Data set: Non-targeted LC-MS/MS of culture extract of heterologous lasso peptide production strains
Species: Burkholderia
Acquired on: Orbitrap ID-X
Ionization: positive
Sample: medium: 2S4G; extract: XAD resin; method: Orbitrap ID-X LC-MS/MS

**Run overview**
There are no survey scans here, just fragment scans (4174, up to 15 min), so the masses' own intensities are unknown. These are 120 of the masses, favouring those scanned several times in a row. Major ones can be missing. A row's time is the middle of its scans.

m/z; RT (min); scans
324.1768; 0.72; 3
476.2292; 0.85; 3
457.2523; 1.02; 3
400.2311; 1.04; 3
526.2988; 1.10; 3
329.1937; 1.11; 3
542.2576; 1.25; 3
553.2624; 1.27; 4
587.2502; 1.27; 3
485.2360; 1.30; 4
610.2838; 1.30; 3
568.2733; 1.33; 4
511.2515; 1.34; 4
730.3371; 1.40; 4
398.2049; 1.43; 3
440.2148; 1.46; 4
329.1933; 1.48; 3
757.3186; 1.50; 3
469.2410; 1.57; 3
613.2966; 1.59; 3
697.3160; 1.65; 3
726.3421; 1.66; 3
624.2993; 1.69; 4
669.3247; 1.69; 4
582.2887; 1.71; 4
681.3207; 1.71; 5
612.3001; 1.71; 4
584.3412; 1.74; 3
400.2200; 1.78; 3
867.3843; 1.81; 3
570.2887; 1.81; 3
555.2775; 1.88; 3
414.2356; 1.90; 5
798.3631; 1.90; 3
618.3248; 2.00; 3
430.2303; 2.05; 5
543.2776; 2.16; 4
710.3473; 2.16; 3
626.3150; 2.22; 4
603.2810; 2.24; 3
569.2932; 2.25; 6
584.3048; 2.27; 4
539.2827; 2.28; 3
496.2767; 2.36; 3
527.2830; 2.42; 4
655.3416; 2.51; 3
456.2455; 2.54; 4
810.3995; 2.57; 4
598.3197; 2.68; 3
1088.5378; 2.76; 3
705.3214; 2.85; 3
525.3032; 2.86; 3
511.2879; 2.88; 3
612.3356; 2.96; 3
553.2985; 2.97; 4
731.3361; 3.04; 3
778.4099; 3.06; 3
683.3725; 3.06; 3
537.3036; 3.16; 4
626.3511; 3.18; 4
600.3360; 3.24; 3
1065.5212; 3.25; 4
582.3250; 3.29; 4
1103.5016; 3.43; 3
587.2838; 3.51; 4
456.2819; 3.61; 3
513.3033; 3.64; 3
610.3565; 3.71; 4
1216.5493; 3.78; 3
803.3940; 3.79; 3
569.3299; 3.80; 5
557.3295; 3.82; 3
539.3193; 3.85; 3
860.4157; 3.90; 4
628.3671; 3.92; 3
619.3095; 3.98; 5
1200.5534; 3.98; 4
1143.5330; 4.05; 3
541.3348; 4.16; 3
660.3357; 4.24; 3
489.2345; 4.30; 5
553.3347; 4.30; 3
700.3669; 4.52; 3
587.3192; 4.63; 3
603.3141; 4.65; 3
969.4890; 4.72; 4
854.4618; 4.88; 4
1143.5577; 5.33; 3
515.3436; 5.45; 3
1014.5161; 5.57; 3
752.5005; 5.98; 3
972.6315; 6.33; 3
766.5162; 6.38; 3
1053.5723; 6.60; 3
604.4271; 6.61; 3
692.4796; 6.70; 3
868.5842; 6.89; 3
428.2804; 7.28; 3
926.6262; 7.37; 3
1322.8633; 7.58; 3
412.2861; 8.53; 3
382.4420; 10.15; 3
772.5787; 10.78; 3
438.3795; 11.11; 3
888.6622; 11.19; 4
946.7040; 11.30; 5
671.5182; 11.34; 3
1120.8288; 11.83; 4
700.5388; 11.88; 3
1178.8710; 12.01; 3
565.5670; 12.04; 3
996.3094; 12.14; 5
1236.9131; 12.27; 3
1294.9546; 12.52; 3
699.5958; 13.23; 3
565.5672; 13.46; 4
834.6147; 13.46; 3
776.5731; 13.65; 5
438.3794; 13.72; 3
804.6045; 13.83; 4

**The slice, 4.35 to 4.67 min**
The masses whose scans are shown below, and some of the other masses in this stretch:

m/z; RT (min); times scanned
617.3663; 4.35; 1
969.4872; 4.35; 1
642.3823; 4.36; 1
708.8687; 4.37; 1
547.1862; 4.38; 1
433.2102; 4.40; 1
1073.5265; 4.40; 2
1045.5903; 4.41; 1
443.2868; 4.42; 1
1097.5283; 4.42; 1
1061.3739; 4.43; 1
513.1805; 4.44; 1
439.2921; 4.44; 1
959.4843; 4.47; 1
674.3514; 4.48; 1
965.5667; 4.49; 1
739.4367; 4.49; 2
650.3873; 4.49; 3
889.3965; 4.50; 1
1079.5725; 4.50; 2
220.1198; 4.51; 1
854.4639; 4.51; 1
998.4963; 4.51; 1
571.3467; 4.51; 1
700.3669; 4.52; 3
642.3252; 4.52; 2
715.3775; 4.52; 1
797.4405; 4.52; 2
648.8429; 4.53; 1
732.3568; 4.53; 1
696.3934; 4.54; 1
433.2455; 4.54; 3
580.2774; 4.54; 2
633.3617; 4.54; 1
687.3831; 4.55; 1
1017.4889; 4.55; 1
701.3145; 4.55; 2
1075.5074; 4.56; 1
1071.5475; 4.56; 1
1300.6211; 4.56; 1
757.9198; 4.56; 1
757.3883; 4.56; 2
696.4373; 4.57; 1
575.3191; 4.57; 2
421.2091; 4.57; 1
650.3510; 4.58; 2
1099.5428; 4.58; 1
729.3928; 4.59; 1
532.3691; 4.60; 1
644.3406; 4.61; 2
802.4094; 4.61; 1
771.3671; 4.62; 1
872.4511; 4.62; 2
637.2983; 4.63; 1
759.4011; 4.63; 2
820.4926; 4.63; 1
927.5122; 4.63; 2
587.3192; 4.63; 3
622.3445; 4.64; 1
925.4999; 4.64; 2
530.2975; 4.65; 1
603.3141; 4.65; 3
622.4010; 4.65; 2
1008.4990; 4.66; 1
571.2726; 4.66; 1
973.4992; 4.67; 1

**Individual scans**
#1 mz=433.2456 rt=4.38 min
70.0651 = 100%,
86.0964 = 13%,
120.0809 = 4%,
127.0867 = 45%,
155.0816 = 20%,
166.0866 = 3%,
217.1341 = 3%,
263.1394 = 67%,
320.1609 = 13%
Ion C22H33N4O5+, likely [M+H]+ of C22H32N4O5; structure open. (p = 0.98).
Peaks: 70.0651 C4H8N+; 86.0964 C5H12N+; 263.1394 C14H19N2O3+; 320.1609 C16H22N3O4+

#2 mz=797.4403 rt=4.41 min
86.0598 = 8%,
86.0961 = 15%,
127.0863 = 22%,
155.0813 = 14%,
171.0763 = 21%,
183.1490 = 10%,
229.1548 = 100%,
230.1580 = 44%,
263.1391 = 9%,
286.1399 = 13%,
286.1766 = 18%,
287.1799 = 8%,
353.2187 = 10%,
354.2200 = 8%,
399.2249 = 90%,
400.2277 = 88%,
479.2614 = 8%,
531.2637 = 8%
Possibly a dimer of the ion at 399.2249. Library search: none. No confident formula. Low-mass fragments fit 171.0763 C7H11N2O3+, 86.0961 C5H12N+, 86.0598 C4H8NO+. Possible markers: 86.0961 (leucine or isoleucine immonium).

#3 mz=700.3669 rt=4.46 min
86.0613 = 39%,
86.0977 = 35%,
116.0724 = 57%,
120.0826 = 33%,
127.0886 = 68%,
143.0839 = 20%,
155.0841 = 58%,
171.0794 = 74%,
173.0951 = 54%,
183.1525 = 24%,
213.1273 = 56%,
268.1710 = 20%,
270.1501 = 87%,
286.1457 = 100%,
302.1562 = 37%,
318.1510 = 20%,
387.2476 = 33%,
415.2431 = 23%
The ion is C34H50N7O9+. Another ion of the same compound would help confirm this. (p = 0.95).
Peaks: 171.0794 C10H9N3+•; 173.0951 C10H11N3+•; 213.1273 C15H17O+; 270.1501 C17H20NO2+; 286.1457 C20H18N2+•

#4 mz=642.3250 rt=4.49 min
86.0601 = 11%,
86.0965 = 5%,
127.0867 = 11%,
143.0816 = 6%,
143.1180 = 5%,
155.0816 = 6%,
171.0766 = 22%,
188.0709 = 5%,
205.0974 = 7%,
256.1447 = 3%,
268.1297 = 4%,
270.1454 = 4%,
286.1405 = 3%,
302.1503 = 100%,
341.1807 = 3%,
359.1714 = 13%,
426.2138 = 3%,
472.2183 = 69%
Ion formula probably C31H44N7O8+. Another ion of the same compound would help confirm this. (p = 0.59).
Peaks: 86.0601 C4H8NO+; 86.0965 C5H12N+; 143.0816 C6H11N2O2+; 143.1180 C7H15N2O+; 171.0766 C7H11N2O3+; 188.0709 C11H10NO2+; 205.0974 C11H13N2O2+; 302.1503 C16H20N3O3+; 472.2183 C23H30N5O6+

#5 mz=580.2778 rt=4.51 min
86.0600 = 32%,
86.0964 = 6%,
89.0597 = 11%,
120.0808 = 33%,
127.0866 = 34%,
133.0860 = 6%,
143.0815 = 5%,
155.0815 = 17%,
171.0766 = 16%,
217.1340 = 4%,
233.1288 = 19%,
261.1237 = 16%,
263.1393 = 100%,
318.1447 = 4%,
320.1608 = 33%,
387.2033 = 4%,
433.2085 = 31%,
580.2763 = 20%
Ion C30H38N5O7+, likely [M+H]+ of C30H37N5O7; structure open. (p = 1.00).
Peaks: 86.0600 C4H8NO+; 86.0964 C5H12N+; 120.0808 C8H10N+; 143.0815 C6H11N2O2+; 171.0766 C7H11N2O3+; 217.1340 C13H17N2O+; 233.1288 C13H17N2O2+; 261.1237 C14H17N2O3+; 263.1393 C14H19N2O3+; 318.1447 C16H20N3O4+; 320.1608 C16H22N3O4+; 387.2033 C20H27N4O4+; 433.2085 C21H29N4O6+; 580.2763 C30H38N5O7+ precursor
Possible structures for C30H37N5O7 [M+H]+ (probability): NC(Cc1ccccc1)C(=O)N1CC(O)CC1C(=O)NCC(=O)N1CCCC1C(=O)NC(Cc1ccccc1)C(=O)O (in silico) 0.20; NC(Cc1ccccc1)C(=O)N1CCC(O)C1C(=O)NCC(=O)N1CCCC1C(=O)NC(Cc1ccccc1)C(=O)O (in silico) 0.03; not listed 0.77

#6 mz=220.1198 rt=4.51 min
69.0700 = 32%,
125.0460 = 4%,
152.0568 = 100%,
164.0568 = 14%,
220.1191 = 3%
Ion C10H14N5O+, likely [M+H]+ of C10H13N5O; structure open. (p = 0.95).
Peaks: 69.0700 C5H9+; 125.0460 C4H5N4O+ (C6H9N lost); 152.0568 C5H6N5O+ (C5H8 lost); 164.0568 C6H6N5O+ (C4H8 lost); 220.1191 C10H14N5O+ precursor
Possible structures for C10H13N5O [M+H]+ (probability): 8-oxo-isopentenyladenine, CC(C)=CCNc1ncnc2[nH]c(=O)[nH]c12 0.42; 6-(3-methylbut-2-enylimino)-3,5-dihydropurin-2-one, CC(C)=CCN=C1NC(=O)NC2=NC=NC21 0.18; not listed 0.40

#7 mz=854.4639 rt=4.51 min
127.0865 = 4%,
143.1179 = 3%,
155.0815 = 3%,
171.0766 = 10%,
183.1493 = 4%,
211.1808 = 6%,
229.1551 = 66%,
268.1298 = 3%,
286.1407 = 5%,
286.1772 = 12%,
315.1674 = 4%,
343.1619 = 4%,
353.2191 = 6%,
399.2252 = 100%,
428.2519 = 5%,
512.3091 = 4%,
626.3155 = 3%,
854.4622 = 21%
Ion C38H64N9O13+, likely [M+H]+ of C38H63N9O13; structure open. (p = 0.76).
Peaks: 171.0766 C7H11N2O3+; 183.1493 C10H19N2O+; 211.1808 C12H23N2O+; 229.1551 C11H21N2O3+; 854.4622 C38H64N9O13+ precursor

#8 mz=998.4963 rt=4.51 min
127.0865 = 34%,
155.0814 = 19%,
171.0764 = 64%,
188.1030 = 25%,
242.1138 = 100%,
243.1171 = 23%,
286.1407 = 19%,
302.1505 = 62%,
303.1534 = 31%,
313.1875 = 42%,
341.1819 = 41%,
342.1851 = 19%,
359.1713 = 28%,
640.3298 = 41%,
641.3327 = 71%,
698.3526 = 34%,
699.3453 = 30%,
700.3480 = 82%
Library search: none. No confident formula. Low-mass fragments fit 171.0764 C7H11N2O3+.

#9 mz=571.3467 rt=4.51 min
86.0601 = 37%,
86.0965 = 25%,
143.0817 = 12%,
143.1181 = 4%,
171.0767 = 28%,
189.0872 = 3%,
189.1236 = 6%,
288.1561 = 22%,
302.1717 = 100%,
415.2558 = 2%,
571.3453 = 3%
Ion formula probably C26H47N6O8+. (p = 0.73).
Peaks: 86.0601 C4H8NO+; 86.0965 C5H12N+; 143.0817 C6H11N2O2+; 171.0767 C7H11N2O3+; 189.1236 C8H17N2O3+; 288.1561 C12H22N3O5+; 302.1717 C13H24N3O5+; 571.3453 C26H47N6O8+ precursor

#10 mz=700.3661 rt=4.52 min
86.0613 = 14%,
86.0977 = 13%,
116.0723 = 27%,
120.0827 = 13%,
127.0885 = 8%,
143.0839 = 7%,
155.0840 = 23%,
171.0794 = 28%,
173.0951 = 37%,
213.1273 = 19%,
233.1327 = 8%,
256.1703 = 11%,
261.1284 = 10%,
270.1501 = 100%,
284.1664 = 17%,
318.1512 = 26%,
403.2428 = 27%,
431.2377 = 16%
The ion is C34H50N7O9+. Another ion of the same compound would help confirm this. (p = 0.91).
Peaks: 171.0794 C10H9N3+•; 173.0951 C10H11N3+•; 213.1273 C15H17O+; 233.1327 C18H17+; 256.1703 C17H22NO+; 261.1284 C19H17O+; 270.1501 C17H20NO2+

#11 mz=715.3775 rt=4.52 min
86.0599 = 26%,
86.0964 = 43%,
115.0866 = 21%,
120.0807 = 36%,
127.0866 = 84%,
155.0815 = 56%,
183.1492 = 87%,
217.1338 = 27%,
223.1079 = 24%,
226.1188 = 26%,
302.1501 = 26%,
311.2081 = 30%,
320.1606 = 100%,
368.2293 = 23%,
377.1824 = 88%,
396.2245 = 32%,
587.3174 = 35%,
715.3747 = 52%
Ion C34H51N8O9+, likely [M+H]+ of C34H50N8O9; structure open. (p = 0.99).
Peaks: 86.0599 C4H8NO+; 86.0964 C5H12N+; 115.0866 C5H11N2O+; 120.0807 C8H10N+; 183.1492 C10H19N2O+; 217.1338 C13H17N2O+; 223.1079 C11H15N2O3+; 226.1188 C10H16N3O3+; 302.1501 C16H20N3O3+; 311.2081 C15H27N4O3+; 320.1606 C16H22N3O4+; 715.3747 C34H51N8O9+ precursor

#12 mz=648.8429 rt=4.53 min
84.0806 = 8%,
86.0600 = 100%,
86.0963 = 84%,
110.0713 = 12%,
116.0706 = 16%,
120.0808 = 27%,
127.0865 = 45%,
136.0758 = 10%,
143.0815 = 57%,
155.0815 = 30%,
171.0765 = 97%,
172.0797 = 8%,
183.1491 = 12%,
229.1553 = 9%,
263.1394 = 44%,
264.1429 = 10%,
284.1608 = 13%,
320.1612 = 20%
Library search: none. No confident formula. Low-mass fragments fit 171.0765 C7H11N2O3+, 143.0815 C6H11N2O2+, 136.0758 C8H10NO+, 120.0808 C8H10N+, 116.0706 C5H10NO2+, 110.0713 C5H8N3+, 86.0963 C5H12N+, 86.0600 C4H8NO+, 84.0806 C5H10N+. Possible markers: 120.0808 (phenylalanine immonium), 86.0963 (leucine or isoleucine immonium).

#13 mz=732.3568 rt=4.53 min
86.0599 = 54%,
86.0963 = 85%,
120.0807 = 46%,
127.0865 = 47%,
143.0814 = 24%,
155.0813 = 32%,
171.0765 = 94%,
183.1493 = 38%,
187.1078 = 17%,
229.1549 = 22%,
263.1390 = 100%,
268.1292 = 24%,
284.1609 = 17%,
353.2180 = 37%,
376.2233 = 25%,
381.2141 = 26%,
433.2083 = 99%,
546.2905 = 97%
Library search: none. No confident formula. Low-mass fragments fit 171.0765 C7H11N2O3+, 143.0814 C6H11N2O2+, 120.0807 C8H10N+, 86.0963 C5H12N+, 86.0599 C4H8NO+. Possible markers: 120.0807 (phenylalanine immonium), 86.0963 (leucine or isoleucine immonium).

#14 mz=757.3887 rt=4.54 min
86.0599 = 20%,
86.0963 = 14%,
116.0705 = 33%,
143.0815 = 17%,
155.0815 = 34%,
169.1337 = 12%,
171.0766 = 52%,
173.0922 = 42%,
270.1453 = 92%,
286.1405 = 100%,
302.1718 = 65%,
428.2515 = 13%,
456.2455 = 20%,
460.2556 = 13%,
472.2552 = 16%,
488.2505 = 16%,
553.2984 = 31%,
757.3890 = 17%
Ion formula probably C36H53N8O10+. (p = 0.56).
Peaks: 86.0599 C4H8NO+; 86.0963 C5H12N+; 116.0705 C5H10NO2+; 143.0815 C6H11N2O2+; 169.1337 C9H17N2O+; 171.0766 C7H11N2O3+; 173.0922 C7H13N2O3+; 428.2515 C19H34N5O6+; 456.2455 C20H34N5O7+; 553.2984 C25H41N6O8+; 757.3890 C36H53N8O10+ precursor

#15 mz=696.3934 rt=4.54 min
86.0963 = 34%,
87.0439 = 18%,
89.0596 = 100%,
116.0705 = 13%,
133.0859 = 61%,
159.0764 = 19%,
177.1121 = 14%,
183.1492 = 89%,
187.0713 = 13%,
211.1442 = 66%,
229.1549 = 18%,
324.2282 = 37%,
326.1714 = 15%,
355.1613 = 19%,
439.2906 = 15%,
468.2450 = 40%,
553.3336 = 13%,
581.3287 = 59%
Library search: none. No confident formula. Low-mass fragments fit 159.0764 C6H11N2O3+, 133.0859 C6H13O3+, 116.0705 C5H10NO2+, 89.0596 C4H9O2+, 87.0439 C4H7O2+, 86.0963 C5H12N+. Possible markers: 133.0859 (polyethylene glycol unit), 89.0596 (polyethylene glycol unit), 86.0963 (leucine or isoleucine immonium).

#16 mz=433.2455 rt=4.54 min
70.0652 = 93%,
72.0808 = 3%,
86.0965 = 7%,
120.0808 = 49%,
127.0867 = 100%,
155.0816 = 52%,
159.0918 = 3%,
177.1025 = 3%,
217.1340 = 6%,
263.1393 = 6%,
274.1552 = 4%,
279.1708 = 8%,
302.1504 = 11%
Ion C22H33N4O5+, likely [M+H]+ of C22H32N4O5; structure open. (p = 0.98). Class: Polypeptides.
Peaks: 70.0652 C4H8N+; 86.0965 C5H12N+; 120.0808 C8H10N+; 217.1340 C13H17N2O+; 263.1393 C14H19N2O3+; 279.1708 C15H23N2O3+; 302.1504 C16H20N3O3+

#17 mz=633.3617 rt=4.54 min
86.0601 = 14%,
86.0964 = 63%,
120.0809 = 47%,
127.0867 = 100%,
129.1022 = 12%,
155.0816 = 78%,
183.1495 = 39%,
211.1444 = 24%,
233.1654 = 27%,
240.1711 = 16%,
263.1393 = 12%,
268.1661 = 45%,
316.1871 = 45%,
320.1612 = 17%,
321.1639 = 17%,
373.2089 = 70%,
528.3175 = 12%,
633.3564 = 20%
Ion C31H49N6O8+, likely [M+H]+ of C31H48N6O8; structure open. (p = 0.99).
Peaks: 86.0601 C4H8NO+; 86.0964 C5H12N+; 120.0809 C8H10N+; 129.1022 C6H13N2O+; 183.1495 C10H19N2O+; 211.1444 C11H19N2O2+; 233.1654 C14H21N2O+; 240.1711 C12H22N3O2+; 263.1393 C14H19N2O3+; 268.1661 C13H22N3O3+; 316.1871 C14H26N3O5+; 320.1612 C16H22N3O4+; 321.1639 C25H21+; 373.2089 C16H29N4O6+; 528.3175 C28H42N5O5+; 633.3564 C31H49N6O8+ precursor

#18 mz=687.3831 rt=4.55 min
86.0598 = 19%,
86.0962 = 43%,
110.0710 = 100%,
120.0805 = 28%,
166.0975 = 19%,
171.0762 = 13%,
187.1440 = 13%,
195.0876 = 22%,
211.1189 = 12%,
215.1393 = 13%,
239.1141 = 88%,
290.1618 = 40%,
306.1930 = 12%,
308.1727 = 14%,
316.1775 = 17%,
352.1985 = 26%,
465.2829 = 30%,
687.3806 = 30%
Ion C33H51N8O8+, likely [M+H]+ of C33H50N8O8; structure open. (p = 0.99).
Peaks: 86.0598 C4H8NO+; 86.0962 C5H12N+; 110.0710 C5H8N3+; 120.0805 C8H10N+; 166.0975 C8H12N3O+; 171.0762 C7H11N2O3+; 187.1440 C9H19N2O2+; 195.0876 C8H11N4O2+; 211.1189 C9H15N4O2+; 215.1393 C10H19N2O3+; 239.1141 C10H15N4O3+; 290.1618 C14H20N5O2+; 306.1930 C15H24N5O2+; 308.1727 C14H22N5O3+; 316.1775 C16H22N5O2+; 352.1985 C16H26N5O4+; 465.2829 C22H37N6O5+; 687.3806 C33H51N8O8+ precursor

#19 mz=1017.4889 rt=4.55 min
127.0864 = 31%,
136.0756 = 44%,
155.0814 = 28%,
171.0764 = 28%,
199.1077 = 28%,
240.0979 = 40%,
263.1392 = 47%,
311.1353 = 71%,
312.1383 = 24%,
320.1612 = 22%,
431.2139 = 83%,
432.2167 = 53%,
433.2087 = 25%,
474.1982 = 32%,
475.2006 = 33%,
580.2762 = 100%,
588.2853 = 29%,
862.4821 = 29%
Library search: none. No confident formula. Low-mass fragments fit 171.0764 C7H11N2O3+, 136.0756 C8H10NO+. Possible markers: 136.0756 (tyrosine immonium).

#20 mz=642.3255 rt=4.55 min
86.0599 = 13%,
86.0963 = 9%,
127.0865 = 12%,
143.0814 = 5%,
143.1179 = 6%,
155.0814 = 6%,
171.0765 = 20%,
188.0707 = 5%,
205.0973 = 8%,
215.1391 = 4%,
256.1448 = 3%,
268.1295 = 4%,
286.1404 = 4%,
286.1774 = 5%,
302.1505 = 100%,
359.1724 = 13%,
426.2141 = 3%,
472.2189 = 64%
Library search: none. No confident formula. Low-mass fragments fit 171.0765 C7H11N2O3+, 143.1179 C7H15N2O+, 143.0814 C6H11N2O2+, 86.0963 C5H12N+, 86.0599 C4H8NO+.

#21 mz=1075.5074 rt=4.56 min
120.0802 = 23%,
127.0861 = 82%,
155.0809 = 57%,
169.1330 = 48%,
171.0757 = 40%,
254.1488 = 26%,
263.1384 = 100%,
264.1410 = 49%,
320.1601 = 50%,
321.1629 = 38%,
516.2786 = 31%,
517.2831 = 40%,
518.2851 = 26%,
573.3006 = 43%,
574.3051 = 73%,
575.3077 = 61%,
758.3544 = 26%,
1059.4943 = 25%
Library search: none. No confident formula. Low-mass fragments fit 120.0802 C8H10N+. Possible markers: 120.0802 (phenylalanine immonium).

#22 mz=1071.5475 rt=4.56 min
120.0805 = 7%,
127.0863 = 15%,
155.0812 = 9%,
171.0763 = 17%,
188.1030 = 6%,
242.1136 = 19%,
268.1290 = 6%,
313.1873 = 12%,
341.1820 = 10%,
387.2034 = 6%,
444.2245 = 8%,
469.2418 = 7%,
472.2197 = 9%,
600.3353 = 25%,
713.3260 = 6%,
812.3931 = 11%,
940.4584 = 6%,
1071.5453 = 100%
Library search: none. No confident formula. Low-mass fragments fit 171.0763 C7H11N2O3+, 120.0805 C8H10N+. Possible markers: 120.0805 (phenylalanine immonium).

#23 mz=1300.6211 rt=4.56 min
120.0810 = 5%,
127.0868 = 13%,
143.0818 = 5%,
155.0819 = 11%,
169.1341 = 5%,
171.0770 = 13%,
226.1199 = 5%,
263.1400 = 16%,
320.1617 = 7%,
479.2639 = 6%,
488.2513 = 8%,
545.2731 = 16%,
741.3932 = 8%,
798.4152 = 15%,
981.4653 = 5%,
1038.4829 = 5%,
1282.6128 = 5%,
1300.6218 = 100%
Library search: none. No confident formula. Precursor loses H2O to 1282.6128. Low-mass fragments fit 171.0770 C7H11N2O3+, 169.1341 C9H17N2O+, 143.0818 C6H11N2O2+, 120.0810 C8H10N+. Possible markers: 120.0810 (phenylalanine immonium).

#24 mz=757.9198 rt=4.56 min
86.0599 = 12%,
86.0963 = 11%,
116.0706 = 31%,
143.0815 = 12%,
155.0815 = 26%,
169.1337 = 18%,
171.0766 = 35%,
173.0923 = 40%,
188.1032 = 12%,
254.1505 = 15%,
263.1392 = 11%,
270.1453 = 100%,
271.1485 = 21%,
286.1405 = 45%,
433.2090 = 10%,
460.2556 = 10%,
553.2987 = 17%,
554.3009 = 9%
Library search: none. No confident formula. Low-mass fragments fit 173.0923 C7H13N2O3+, 171.0766 C7H11N2O3+, 169.1337 C9H17N2O+, 143.0815 C6H11N2O2+, 116.0706 C5H10NO2+, 86.0963 C5H12N+, 86.0599 C4H8NO+.

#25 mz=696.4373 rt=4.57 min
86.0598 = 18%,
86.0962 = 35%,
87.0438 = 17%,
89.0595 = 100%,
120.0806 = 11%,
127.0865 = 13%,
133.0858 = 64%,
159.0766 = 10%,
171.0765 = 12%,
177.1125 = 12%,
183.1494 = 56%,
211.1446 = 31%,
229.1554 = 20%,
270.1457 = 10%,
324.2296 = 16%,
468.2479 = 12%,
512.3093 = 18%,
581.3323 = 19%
Ion formula probably C30H66NO16+. This scan alone may not settle the call. (p = 0.74).
Peaks: 87.0438 C4H7O2+; 89.0595 C4H9O2+; 133.0858 C6H13O3+; 177.1125 C8H17O4+; 270.1457 C14H22O5+•; 324.2296 C19H32O4+•

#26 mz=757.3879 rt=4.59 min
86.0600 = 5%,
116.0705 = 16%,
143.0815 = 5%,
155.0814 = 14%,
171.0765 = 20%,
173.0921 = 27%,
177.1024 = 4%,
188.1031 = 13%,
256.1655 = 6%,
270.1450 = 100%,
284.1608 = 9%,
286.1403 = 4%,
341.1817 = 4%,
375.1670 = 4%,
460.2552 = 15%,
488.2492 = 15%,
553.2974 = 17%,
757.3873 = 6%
Ion formula probably C36H53N8O10+. (p = 0.56).
Peaks: 86.0600 C4H8NO+; 116.0705 C5H10NO2+; 143.0815 C6H11N2O2+; 171.0765 C7H11N2O3+; 173.0921 C7H13N2O3+; 188.1031 C7H14N3O3+; 256.1655 C12H22N3O3+; 270.1450 C12H20N3O4+; 553.2974 C25H41N6O8+; 757.3873 C36H53N8O10+ precursor

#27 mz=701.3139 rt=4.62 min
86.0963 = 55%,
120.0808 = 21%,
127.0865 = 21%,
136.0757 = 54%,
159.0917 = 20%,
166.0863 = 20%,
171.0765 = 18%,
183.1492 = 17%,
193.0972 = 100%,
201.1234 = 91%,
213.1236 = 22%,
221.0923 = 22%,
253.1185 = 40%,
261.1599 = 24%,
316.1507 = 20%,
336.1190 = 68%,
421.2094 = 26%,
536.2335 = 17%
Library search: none. Tentative formulas, best first: C42H42FN4O5+, score 0.44. Low-mass fragments fit 171.0765 C7H11N2O3+, 159.0917 C10H11N2+, 136.0757 C8H10NO+, 120.0808 C8H10N+, 86.0963 C5H12N+. Possible markers: 159.0917 (tryptophan immonium), 136.0757 (tyrosine immonium), 120.0808 (phenylalanine immonium).

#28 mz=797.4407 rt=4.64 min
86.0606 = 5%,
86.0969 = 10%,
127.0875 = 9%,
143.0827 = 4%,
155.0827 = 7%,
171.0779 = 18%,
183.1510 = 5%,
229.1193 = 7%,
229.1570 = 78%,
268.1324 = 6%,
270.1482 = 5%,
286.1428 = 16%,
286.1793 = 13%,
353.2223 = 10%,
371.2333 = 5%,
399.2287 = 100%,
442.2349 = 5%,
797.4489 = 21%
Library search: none. No confident formula. Low-mass fragments fit 86.0969 C5H12N+, 86.0606 C4H8NO+.

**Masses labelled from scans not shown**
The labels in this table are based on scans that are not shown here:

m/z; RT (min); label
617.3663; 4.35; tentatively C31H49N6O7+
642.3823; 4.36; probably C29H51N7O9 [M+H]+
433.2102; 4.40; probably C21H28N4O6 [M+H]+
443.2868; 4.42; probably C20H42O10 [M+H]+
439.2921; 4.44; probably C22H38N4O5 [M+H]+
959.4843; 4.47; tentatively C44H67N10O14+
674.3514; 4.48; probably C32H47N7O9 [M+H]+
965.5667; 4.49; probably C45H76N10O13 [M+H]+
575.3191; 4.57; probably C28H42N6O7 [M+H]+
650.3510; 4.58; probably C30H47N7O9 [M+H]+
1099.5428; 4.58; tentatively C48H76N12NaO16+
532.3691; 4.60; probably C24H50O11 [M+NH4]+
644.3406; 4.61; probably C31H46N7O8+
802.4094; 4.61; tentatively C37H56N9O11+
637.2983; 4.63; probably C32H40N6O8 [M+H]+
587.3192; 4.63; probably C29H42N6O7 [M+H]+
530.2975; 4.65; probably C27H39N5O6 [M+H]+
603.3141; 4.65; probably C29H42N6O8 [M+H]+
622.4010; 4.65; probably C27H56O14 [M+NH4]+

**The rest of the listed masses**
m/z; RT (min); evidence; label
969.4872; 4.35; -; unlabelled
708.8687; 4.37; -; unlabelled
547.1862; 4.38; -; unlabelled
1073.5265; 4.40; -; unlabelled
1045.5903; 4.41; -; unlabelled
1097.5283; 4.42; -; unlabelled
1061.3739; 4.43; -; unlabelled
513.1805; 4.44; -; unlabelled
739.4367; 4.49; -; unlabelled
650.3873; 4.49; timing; probably [M+NH4]+ of the molecule that gives 633.3617 (C31H48N6O8)
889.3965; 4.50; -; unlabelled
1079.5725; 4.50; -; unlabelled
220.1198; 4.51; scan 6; probably C10H13N5O [M+H]+
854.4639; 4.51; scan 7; probably C38H63N9O13 [M+H]+
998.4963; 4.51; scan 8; unlabelled
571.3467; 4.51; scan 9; tentatively C26H47N6O8+
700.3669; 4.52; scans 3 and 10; probably C34H50N7O9+
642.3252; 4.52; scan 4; tentatively C31H44N7O8+
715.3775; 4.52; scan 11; probably C34H50N8O9 [M+H]+
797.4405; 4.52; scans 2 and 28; unlabelled
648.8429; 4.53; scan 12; unlabelled
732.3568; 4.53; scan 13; unlabelled
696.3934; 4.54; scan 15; unlabelled
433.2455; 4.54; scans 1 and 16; probably C22H32N4O5 [M+H]+
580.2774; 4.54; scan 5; probably C30H37N5O7 [M+H]+
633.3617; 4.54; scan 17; probably C31H48N6O8 [M+H]+
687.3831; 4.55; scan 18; probably C33H50N8O8 [M+H]+
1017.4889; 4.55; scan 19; unlabelled
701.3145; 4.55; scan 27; unlabelled
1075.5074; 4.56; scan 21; unlabelled
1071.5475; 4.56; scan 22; unlabelled
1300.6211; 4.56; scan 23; unlabelled
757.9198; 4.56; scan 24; unlabelled
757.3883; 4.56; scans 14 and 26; tentatively C36H53N8O10+
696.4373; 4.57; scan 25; tentatively C30H66NO16+
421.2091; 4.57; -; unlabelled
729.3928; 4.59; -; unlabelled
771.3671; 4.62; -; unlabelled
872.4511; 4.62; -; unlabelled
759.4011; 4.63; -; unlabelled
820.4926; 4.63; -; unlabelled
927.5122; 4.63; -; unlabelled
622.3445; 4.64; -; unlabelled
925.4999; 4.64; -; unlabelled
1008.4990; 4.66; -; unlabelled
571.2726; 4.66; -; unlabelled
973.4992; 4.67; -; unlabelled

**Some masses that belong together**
- At 4.54 min, 2 masses probably come from one molecule, C31H48N6O8: 633.3617 [M+H]+ and 650.3873 [M+NH4]+.